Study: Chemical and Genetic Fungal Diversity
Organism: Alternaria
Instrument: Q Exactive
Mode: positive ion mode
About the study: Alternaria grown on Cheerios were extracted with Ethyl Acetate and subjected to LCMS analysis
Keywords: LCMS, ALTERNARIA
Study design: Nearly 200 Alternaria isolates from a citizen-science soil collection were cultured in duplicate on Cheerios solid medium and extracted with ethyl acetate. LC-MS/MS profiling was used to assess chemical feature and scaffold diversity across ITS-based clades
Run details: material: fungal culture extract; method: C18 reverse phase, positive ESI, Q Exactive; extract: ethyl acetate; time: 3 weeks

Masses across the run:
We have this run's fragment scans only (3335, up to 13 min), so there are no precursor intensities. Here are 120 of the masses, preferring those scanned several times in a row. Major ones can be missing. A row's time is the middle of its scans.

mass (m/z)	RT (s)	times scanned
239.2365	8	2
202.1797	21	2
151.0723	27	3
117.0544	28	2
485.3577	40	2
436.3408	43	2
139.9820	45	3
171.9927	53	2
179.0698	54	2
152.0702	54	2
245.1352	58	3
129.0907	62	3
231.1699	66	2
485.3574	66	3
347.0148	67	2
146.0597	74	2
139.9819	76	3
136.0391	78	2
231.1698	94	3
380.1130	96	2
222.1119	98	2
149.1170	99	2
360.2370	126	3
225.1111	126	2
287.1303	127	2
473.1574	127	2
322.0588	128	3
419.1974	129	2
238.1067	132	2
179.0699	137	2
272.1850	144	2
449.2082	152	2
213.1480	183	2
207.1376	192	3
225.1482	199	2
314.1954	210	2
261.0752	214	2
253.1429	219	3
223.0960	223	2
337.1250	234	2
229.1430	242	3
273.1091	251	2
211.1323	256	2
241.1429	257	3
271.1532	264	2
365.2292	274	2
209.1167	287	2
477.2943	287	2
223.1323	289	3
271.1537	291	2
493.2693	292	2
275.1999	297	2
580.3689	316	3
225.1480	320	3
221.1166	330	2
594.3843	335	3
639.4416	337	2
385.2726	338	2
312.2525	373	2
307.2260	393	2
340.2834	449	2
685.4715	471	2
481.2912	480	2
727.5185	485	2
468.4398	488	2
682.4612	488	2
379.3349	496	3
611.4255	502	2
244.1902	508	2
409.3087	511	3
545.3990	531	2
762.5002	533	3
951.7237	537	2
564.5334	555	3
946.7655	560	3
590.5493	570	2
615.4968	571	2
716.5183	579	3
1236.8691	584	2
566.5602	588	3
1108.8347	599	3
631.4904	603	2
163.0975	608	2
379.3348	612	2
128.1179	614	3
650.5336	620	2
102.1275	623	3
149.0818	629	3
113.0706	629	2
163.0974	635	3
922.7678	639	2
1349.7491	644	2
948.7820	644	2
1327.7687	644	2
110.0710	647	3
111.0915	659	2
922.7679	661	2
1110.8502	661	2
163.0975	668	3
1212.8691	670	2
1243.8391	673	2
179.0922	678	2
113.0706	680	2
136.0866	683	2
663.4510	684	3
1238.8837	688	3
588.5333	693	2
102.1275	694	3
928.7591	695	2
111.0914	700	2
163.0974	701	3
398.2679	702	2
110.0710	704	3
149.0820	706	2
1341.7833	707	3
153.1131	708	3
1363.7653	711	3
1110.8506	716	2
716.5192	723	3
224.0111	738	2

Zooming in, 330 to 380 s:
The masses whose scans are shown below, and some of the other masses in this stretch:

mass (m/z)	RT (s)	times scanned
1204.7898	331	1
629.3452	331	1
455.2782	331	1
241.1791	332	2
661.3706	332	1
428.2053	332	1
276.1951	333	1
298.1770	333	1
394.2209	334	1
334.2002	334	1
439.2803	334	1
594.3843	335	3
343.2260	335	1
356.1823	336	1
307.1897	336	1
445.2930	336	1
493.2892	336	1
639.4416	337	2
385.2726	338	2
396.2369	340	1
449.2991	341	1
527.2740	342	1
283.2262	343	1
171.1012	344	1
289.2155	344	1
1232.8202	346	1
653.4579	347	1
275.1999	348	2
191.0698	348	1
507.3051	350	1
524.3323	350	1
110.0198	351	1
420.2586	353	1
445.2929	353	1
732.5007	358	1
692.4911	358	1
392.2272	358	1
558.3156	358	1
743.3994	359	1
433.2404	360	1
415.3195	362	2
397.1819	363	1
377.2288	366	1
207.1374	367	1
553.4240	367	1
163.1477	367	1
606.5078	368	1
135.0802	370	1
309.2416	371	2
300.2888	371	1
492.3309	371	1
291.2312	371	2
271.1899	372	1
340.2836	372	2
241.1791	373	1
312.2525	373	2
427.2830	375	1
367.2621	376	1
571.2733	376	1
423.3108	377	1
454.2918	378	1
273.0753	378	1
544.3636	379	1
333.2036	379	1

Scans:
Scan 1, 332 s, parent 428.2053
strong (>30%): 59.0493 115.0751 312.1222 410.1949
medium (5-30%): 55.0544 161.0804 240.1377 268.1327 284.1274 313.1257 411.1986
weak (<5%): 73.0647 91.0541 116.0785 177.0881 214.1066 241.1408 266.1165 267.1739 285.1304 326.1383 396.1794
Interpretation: The ion is C24H30NO6+.
Assigned peaks:
  55.0544 = C4H7+
  59.0493 = C3H7O+
  115.0751 = C6H11O2+
  161.0804 = C7H13O4+
  240.1377 = C16H18NO+
  268.1327 = C17H18NO2+
  284.1274 = C17H18NO3+
  312.1222 = C18H18NO4+
  396.1794 = C23H26NO5+
  410.1949 = C24H28NO5+

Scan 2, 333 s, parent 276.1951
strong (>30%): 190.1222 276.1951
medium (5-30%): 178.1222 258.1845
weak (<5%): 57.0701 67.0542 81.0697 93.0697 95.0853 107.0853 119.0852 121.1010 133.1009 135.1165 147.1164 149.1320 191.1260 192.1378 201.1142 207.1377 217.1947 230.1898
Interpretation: The ion is C17H26NO2+.
Assigned peaks:
  67.0542 = C5H7+
  81.0697 = C6H9+
  93.0697 = C7H9+
  107.0853 = C8H11+
  119.0852 = C9H11+
  121.1010 = C9H13+
  133.1009 = C10H13+
  147.1164 = C11H15+
  149.1320 = C11H17+
  178.1222 = C11H16NO+
  190.1222 = C12H16NO+
  192.1378 = C12H18NO+
  207.1377 = C13H19O2+
  217.1947 = C16H25+
  230.1898 = C16H24N+
  258.1845 = C17H24NO+
  276.1951 = precursor

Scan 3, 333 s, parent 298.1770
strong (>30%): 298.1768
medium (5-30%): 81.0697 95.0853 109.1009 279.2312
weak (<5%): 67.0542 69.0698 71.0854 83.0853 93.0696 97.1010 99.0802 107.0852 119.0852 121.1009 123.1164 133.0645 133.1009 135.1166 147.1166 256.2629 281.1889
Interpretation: C17H25NNaO2+; most likely C17H25NO2 as [M+Na]+. No structure assigned. This ion alone may not settle the call.
Assigned peaks:
  67.0542 = C5H7+
  69.0698 = C5H9+
  71.0854 = C5H11+
  81.0697 = C6H9+
  83.0853 = C6H11+
  93.0696 = C7H9+
  95.0853 = C7H11+
  97.1010 = C7H13+
  99.0802 = C6H11O+
  107.0852 = C8H11+
  109.1009 = C8H13+
  119.0852 = C9H11+
  121.1009 = C9H13+
  123.1164 = C9H15+
  133.0645 = C9H9O+
  133.1009 = C10H13+
  135.1166 = C10H15+
  147.1166 = C11H15+
  298.1768 = precursor

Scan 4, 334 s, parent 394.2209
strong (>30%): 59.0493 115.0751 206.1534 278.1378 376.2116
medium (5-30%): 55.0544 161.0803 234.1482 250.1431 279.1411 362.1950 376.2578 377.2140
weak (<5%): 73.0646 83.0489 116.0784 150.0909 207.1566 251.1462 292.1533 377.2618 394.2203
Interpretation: Level 4: C21H32NO6+.
Assigned peaks:
  55.0544 = C4H7+
  59.0493 = C3H7O+
  115.0751 = C6H11O2+
  161.0803 = C7H13O4+
  206.1534 = C13H20NO+
  234.1482 = C14H20NO2+
  250.1431 = C14H20NO3+
  278.1378 = C15H20NO4+
  362.1950 = C20H28NO5+
  376.2116 = C21H30NO5+
  394.2203 = precursor

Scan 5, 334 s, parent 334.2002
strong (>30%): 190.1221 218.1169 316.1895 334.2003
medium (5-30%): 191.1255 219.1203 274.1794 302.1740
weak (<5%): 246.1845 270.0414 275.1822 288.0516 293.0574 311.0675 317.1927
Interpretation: The ion is C19H28NO4+.
Assigned peaks:
  190.1221 = C12H16NO+
  218.1169 = C13H16NO2+
  274.1794 = C17H24NO2+
  302.1740 = C18H24NO3+
  316.1895 = C19H26NO3+
  334.2003 = precursor

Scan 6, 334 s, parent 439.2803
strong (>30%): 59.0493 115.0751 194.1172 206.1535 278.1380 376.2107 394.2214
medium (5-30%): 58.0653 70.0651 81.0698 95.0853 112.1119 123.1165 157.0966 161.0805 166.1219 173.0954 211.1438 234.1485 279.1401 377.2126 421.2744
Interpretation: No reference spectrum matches. Ranked ion formulas (unconfirmed): C23H39N2O6+ 0.12. Low-mass fragments fit 166.1219 C10H16NO+, 161.0805 C7H13O4+, 157.0966 C7H13N2O2+, 123.1165 C9H15+, 115.0751 C6H11O2+, 112.1119 C7H14N+, 95.0853 C7H11+, 81.0698 C6H9+, 70.0651 C4H8N+, 59.0493 C3H7O+, 58.0653 C3H8N+.

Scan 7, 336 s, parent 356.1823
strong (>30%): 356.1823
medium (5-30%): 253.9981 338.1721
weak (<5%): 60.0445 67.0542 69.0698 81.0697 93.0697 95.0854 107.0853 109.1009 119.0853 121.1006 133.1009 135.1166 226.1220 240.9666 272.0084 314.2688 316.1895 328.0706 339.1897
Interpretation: Tentative composition C19H27NNaO4+.
Assigned peaks:
  60.0445 = C2H6NO+
  67.0542 = C5H7+
  69.0698 = C5H9+
  81.0697 = C6H9+
  93.0697 = C7H9+
  95.0854 = C7H11+
  107.0853 = C8H11+
  109.1009 = C8H13+
  119.0853 = C9H11+
  121.1006 = C9H13+
  133.1009 = C10H13+
  135.1166 = C10H15+
  226.1220 = C15H16NO+
  316.1895 = C19H26NO3+
  338.1721 = C19H25NNaO3+
  356.1823 = precursor

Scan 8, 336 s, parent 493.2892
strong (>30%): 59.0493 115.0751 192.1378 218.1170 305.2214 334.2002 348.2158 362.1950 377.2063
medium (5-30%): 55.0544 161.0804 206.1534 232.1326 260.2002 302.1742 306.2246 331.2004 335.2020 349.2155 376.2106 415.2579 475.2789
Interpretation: Level 4: C26H40N2O7 | [M+H]+.
Assigned peaks:
  55.0544 = C4H7+
  59.0493 = C3H7O+
  115.0751 = C6H11O2+
  161.0804 = C7H13O4+
  192.1378 = C12H18NO+
  206.1534 = C13H20NO+
  218.1170 = C13H16NO2+
  232.1326 = C14H18NO2+
  260.2002 = C17H26NO+
  302.1742 = C18H24NO3+
  305.2214 = C18H29N2O2+
  331.2004 = C19H27N2O3+
  334.2002 = C19H28NO4+
  348.2158 = C20H30NO4+
  349.2155 = C24H29O2+
  362.1950 = C20H28NO5+
  376.2106 = C21H30NO5+
  377.2063 = C20H29N2O5+
  415.2579 = C24H35N2O4+
  475.2789 = C26H39N2O6+

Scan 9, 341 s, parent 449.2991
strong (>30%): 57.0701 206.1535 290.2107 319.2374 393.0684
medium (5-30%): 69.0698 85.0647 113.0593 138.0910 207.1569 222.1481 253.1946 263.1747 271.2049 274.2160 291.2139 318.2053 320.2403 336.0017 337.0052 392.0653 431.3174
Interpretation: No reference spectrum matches. Ranked ion formulas (unconfirmed): C25H41N2O5+ 0.26. Low-mass fragments fit 138.0910 C8H12NO+, 113.0593 C6H9O2+, 85.0647 C5H9O+, 69.0698 C5H9+, 57.0701 C4H9+.

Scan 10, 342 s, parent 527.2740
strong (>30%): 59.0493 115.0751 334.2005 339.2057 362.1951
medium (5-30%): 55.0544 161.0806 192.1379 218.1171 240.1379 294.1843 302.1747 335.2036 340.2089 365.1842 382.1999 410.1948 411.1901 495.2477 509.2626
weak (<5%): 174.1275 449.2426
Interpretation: C29H39N2O7+; most likely C29H38N2O7 as [M+H]+. No structure assigned.
Assigned peaks:
  55.0544 = C4H7+
  59.0493 = C3H7O+
  115.0751 = C6H11O2+
  161.0806 = C7H13O4+
  174.1275 = C12H16N+
  192.1379 = C12H18NO+
  218.1171 = C13H16NO2+
  240.1379 = C16H18NO+
  294.1843 = C20H24NO+
  302.1747 = C18H24NO3+
  334.2005 = C19H28NO4+
  339.2057 = C21H27N2O2+
  362.1951 = C20H28NO5+
  365.1842 = C22H25N2O3+
  382.1999 = C23H28NO4+
  410.1948 = C24H28NO5+
  411.1901 = C23H27N2O5+
  449.2426 = C27H33N2O4+
  495.2477 = C28H35N2O6+
  509.2626 = C29H37N2O6+

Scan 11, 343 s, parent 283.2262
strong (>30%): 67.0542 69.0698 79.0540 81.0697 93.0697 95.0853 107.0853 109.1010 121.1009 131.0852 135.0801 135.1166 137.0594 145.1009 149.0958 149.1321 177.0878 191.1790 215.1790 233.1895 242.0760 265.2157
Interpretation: The ion is C17H31O3+.
Assigned peaks:
  67.0542 = C5H7+
  69.0698 = C5H9+
  79.0540 = C6H7+
  81.0697 = C6H9+
  93.0697 = C7H9+
  95.0853 = C7H11+
  107.0853 = C8H11+
  109.1010 = C8H13+
  121.1009 = C9H13+
  131.0852 = C10H11+
  135.0801 = C9H11O+
  135.1166 = C10H15+
  137.0594 = C8H9O2+
  145.1009 = C11H13+
  149.0958 = C10H13O+
  149.1321 = C11H17+
  191.1790 = C14H23+
  215.1790 = C16H23+
  233.1895 = C16H25O+
  265.2157 = C17H29O2+

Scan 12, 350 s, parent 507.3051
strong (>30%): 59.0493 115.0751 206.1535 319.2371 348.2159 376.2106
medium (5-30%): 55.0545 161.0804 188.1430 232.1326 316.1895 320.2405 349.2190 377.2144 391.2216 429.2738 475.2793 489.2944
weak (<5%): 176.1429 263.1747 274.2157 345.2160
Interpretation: C27H43N2O7+; most likely C27H42N2O7 as [M+H]+. No structure assigned. Class: Carboxylic acids and derivatives.
Assigned peaks:
  55.0545 = C4H7+
  59.0493 = C3H7O+
  115.0751 = C6H11O2+
  161.0804 = C7H13O4+
  188.1430 = C13H18N+
  206.1535 = C13H20NO+
  232.1326 = C14H18NO2+
  263.1747 = C15H23N2O2+
  274.2157 = C18H28NO+
  316.1895 = C19H26NO3+
  319.2371 = C19H31N2O2+
  345.2160 = C20H29N2O3+
  348.2159 = C20H30NO4+
  376.2106 = C21H30NO5+
  391.2216 = C21H31N2O5+
  429.2738 = C25H37N2O4+
  475.2793 = C26H39N2O6+
  489.2944 = C27H41N2O6+

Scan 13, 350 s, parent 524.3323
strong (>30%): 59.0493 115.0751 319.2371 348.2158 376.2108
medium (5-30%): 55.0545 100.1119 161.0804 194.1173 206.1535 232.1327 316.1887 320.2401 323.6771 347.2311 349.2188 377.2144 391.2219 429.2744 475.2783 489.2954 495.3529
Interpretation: Comes out with scan 12, and together they fit one molecule, C27H42N2O7, as [M+H]+ there and [M+NH4]+ here. So this ion is probably C27H46N3O7+.
Assigned peaks:
  55.0545 = C4H7+
  59.0493 = C3H7O+
  100.1119 = C6H14N+
  115.0751 = C6H11O2+
  161.0804 = C7H13O4+
  194.1173 = C11H16NO2+
  206.1535 = C13H20NO+
  232.1327 = C14H18NO2+
  319.2371 = C19H31N2O2+
  347.2311 = C20H31N2O3+
  348.2158 = C20H30NO4+
  376.2108 = C21H30NO5+
  391.2219 = C21H31N2O5+
  429.2744 = C25H37N2O4+
  475.2783 = C26H39N2O6+
  489.2954 = C27H41N2O6+

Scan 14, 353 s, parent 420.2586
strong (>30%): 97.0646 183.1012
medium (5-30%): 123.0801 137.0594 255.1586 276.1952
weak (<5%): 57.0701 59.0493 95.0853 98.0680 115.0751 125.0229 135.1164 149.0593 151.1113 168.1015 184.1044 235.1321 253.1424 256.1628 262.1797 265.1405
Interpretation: C20H38NO8+; most likely C20H34O8 as [M+NH4]+. No structure assigned.
Assigned peaks:
  97.0646 = C6H9O+
  123.0801 = C8H11O+
  137.0594 = C8H9O2+
  168.1015 = C9H14NO2+
  183.1012 = C10H15O3+
  255.1586 = C14H23O4+
  276.1952 = C17H26NO2+

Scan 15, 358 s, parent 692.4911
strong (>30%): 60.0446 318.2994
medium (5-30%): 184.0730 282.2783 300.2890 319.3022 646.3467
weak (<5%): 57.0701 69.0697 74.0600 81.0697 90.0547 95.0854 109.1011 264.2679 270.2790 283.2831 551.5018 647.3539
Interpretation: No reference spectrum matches. Ranked ion formulas (unconfirmed): C36H70NO11+ 0.10. Low-mass fragments fit 60.0446 C2H6NO+.

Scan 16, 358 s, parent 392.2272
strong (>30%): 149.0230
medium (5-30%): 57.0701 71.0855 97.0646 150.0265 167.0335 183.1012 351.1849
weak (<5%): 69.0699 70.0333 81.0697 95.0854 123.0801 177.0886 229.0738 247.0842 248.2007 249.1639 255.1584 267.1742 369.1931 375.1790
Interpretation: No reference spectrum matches. No confident formula. Low-mass fragments fit 97.0646 C6H9O+, 71.0855 C5H11+, 57.0701 C4H9+.

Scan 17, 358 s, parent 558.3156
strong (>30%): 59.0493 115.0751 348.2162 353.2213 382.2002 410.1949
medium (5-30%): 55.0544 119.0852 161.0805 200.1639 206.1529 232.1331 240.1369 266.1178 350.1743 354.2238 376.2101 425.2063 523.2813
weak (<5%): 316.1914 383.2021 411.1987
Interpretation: C30H44N3O7+; most likely C30H43N3O7 as [M+H]+. No structure assigned.
Assigned peaks:
  55.0544 = C4H7+
  59.0493 = C3H7O+
  115.0751 = C6H11O2+
  119.0852 = C9H11+
  161.0805 = C7H13O4+
  200.1639 = C11H22NO2+
  206.1529 = C13H20NO+
  232.1331 = C14H18NO2+
  240.1369 = C16H18NO+
  266.1178 = C17H16NO2+
  348.2162 = C20H30NO4+
  350.1743 = C22H24NO3+
  353.2213 = C22H29N2O2+
  376.2101 = C21H30NO5+
  382.2002 = C23H28NO4+
  410.1949 = C24H28NO5+
  425.2063 = C24H29N2O5+

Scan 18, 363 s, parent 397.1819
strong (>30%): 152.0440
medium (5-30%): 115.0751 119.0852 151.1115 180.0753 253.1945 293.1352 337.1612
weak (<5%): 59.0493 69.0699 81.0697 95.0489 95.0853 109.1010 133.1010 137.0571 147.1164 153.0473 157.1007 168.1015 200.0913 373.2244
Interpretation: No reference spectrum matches. Ranked ion formulas (unconfirmed): C18H30NaO8+ 0.19. Low-mass fragments fit 151.1115 C10H15O+, 119.0852 C9H11+, 115.0751 C6H11O2+.

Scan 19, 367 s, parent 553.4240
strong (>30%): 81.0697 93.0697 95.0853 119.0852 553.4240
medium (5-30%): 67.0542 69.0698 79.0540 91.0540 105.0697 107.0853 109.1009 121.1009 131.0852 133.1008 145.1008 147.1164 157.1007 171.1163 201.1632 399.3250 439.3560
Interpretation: The ion is C36H57O4+.
Assigned peaks:
  67.0542 = C5H7+
  69.0698 = C5H9+
  79.0540 = C6H7+
  81.0697 = C6H9+
  91.0540 = C7H7+
  93.0697 = C7H9+
  95.0853 = C7H11+
  105.0697 = C8H9+
  107.0853 = C8H11+
  109.1009 = C8H13+
  119.0852 = C9H11+
  121.1009 = C9H13+
  131.0852 = C10H11+
  133.1008 = C10H13+
  145.1008 = C11H13+
  147.1164 = C11H15+
  157.1007 = C12H13+
  171.1163 = C13H15+
  201.1632 = C15H21+
  399.3250 = C27H43O2+
  439.3560 = C30H47O2+
  553.4240 = precursor

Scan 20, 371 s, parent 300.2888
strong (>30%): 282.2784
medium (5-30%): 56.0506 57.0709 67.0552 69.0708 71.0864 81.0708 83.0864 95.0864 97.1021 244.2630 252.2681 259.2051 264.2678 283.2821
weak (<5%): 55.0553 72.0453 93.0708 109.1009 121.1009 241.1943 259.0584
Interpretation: C18H38NO2+; most likely C18H37NO2 as [M+H]+. No structure assigned.
Assigned peaks:
  109.1009 = C8H13+
  244.2630 = C15H34NO+
  252.2681 = C17H34N+
  264.2678 = C18H34N+
  282.2784 = C18H36NO+

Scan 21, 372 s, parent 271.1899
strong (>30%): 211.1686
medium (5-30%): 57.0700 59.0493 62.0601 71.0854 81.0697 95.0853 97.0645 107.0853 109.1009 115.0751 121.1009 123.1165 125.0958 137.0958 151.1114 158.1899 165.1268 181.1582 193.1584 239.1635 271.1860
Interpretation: C15H27O4+; most likely C15H26O4 as [M+H]+. No structure assigned.
Assigned peaks:
  57.0700 = C4H9+
  59.0493 = C3H7O+
  71.0854 = C5H11+
  81.0697 = C6H9+
  95.0853 = C7H11+
  97.0645 = C6H9O+
  107.0853 = C8H11+
  109.1009 = C8H13+
  115.0751 = C6H11O2+
  121.1009 = C9H13+
  123.1165 = C9H15+
  125.0958 = C8H13O+
  137.0958 = C9H13O+
  151.1114 = C10H15O+
  165.1268 = C11H17O+
  181.1582 = C12H21O+
  193.1584 = C13H21O+
  211.1686 = C13H23O2+
  239.1635 = C14H23O3+
Structure candidates for C15H26O4 [M+H]+, most likely first:
  dimethyl (Z)-2-methyl-3-octylbut-2-enedioate, CCCCCCCCC(C(=O)OC)=C(C)C(=O)OC: 0.05
  dimethyl (Z)-2-butyl-3-pentylbut-2-enedioate, CCCCCC(C(=O)OC)=C(CCCC)C(=O)OC: 0.04
  dimethyl (Z)-2-hexyl-3-propylbut-2-enedioate, CCCCCCC(C(=O)OC)=C(CCC)C(=O)OC: 0.03
  something else: 0.88

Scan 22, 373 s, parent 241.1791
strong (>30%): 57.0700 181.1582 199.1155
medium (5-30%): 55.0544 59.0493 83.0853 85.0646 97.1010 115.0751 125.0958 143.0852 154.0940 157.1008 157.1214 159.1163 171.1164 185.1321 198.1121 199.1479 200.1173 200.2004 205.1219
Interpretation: C14H25O3+; most likely C14H24O3 as [M+H]+. No structure assigned.
Assigned peaks:
  55.0544 = C4H7+
  57.0700 = C4H9+
  59.0493 = C3H7O+
  83.0853 = C6H11+
  85.0646 = C5H9O+
  97.1010 = C7H13+
  115.0751 = C6H11O2+
  125.0958 = C8H13O+
  143.0852 = C11H11+
  157.1008 = C12H13+
  157.1214 = C9H17O2+
  159.1163 = C12H15+
  171.1164 = C13H15+
  181.1582 = C12H21O+

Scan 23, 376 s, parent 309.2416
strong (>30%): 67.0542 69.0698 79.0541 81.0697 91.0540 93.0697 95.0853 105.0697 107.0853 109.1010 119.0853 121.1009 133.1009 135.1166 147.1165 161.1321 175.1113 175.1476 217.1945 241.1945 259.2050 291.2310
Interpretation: The ion is C19H33O3+.
Assigned peaks:
  67.0542 = C5H7+
  69.0698 = C5H9+
  79.0541 = C6H7+
  81.0697 = C6H9+
  91.0540 = C7H7+
  93.0697 = C7H9+
  95.0853 = C7H11+
  105.0697 = C8H9+
  107.0853 = C8H11+
  109.1010 = C8H13+
  119.0853 = C9H11+
  121.1009 = C9H13+
  133.1009 = C10H13+
  135.1166 = C10H15+
  147.1165 = C11H15+
  161.1321 = C12H17+
  175.1476 = C13H19+
  217.1945 = C16H25+
  241.1945 = C18H25+
  259.2050 = C18H27O+
  291.2310 = C19H31O2+

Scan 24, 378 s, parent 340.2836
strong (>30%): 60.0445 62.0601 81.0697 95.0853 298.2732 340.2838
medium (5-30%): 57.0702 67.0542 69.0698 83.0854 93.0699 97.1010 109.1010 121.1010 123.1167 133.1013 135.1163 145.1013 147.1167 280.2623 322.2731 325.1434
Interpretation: The ion is C20H38NO3+.
Assigned peaks:
  57.0702 = C4H9+
  60.0445 = C2H6NO+
  62.0601 = C2H8NO+
  67.0542 = C5H7+
  69.0698 = C5H9+
  81.0697 = C6H9+
  83.0854 = C6H11+
  93.0699 = C7H9+
  95.0853 = C7H11+
  97.1010 = C7H13+
  109.1010 = C8H13+
  121.1010 = C9H13+
  123.1167 = C9H15+
  133.1013 = C10H13+
  135.1163 = C10H15+
  145.1013 = C11H13+
  147.1167 = C11H15+
  280.2623 = C18H34NO+
  298.2732 = C18H36NO2+
  322.2731 = C20H36NO2+
  340.2838 = precursor

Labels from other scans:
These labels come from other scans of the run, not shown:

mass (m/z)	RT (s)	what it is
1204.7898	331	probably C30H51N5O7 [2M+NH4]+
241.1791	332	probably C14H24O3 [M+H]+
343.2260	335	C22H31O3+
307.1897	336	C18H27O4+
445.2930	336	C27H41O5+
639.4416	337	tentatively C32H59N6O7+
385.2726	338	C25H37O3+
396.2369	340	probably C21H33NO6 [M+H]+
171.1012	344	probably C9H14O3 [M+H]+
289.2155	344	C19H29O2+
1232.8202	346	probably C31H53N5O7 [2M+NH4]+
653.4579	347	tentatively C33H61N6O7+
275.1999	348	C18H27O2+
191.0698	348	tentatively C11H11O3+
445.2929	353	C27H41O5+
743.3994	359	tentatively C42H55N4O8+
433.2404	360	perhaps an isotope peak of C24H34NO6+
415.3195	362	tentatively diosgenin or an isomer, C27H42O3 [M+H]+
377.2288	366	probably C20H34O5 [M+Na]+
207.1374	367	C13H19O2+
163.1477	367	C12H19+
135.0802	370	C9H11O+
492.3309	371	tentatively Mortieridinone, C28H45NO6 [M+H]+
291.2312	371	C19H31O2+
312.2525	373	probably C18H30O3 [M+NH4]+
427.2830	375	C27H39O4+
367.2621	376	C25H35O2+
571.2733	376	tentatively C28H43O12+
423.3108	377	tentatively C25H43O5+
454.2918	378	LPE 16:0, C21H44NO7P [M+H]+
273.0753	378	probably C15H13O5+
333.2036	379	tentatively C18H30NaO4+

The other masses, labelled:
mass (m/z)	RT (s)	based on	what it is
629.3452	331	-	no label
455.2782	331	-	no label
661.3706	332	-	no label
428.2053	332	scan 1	C24H30NO6+
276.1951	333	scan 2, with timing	probably [M+H]+ of the molecule that gives 298.1770 (C17H25NO2)
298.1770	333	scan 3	probably C17H25NO2 [M+Na]+
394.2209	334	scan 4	C21H32NO6+
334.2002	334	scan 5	C19H28NO4+
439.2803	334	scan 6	no label
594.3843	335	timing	probably [M+H]+ of the molecule that gives 1204.7898 (C30H51N5O7)
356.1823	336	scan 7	tentatively C19H27NNaO4+
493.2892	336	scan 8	probably C26H40N2O7 [M+H]+
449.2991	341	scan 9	no label
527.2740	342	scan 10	probably C29H38N2O7 [M+H]+
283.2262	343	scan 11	C17H31O3+
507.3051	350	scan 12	probably C27H42N2O7 [M+H]+
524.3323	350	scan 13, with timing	probably [M+NH4]+ of the molecule that gives 507.3051 (C27H42N2O7)
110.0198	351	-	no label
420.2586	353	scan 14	probably C20H34O8 [M+NH4]+
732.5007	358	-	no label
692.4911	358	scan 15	no label
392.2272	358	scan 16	no label
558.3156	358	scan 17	probably C30H43N3O7 [M+H]+
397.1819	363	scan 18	no label
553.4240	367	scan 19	C36H57O4+
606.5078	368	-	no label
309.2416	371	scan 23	C19H33O3+
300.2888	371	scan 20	probably C18H37NO2 [M+H]+
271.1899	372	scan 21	probably C15H26O4 [M+H]+
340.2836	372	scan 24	C20H38NO3+
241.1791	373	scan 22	probably C14H24O3 [M+H]+
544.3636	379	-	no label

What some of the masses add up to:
- At 331 s, 2 masses probably come from one molecule, C30H51N5O7: 1204.7898 [2M+NH4]+ and 594.3843 [M+H]+.
- At 333 s, 2 masses probably come from one molecule, C17H25NO2: 298.1770 [M+Na]+ and 276.1951 [M+H]+.
- At 350 s, 2 masses probably come from one molecule, C27H42N2O7: 507.3051 [M+H]+ and 524.3323 [M+NH4]+.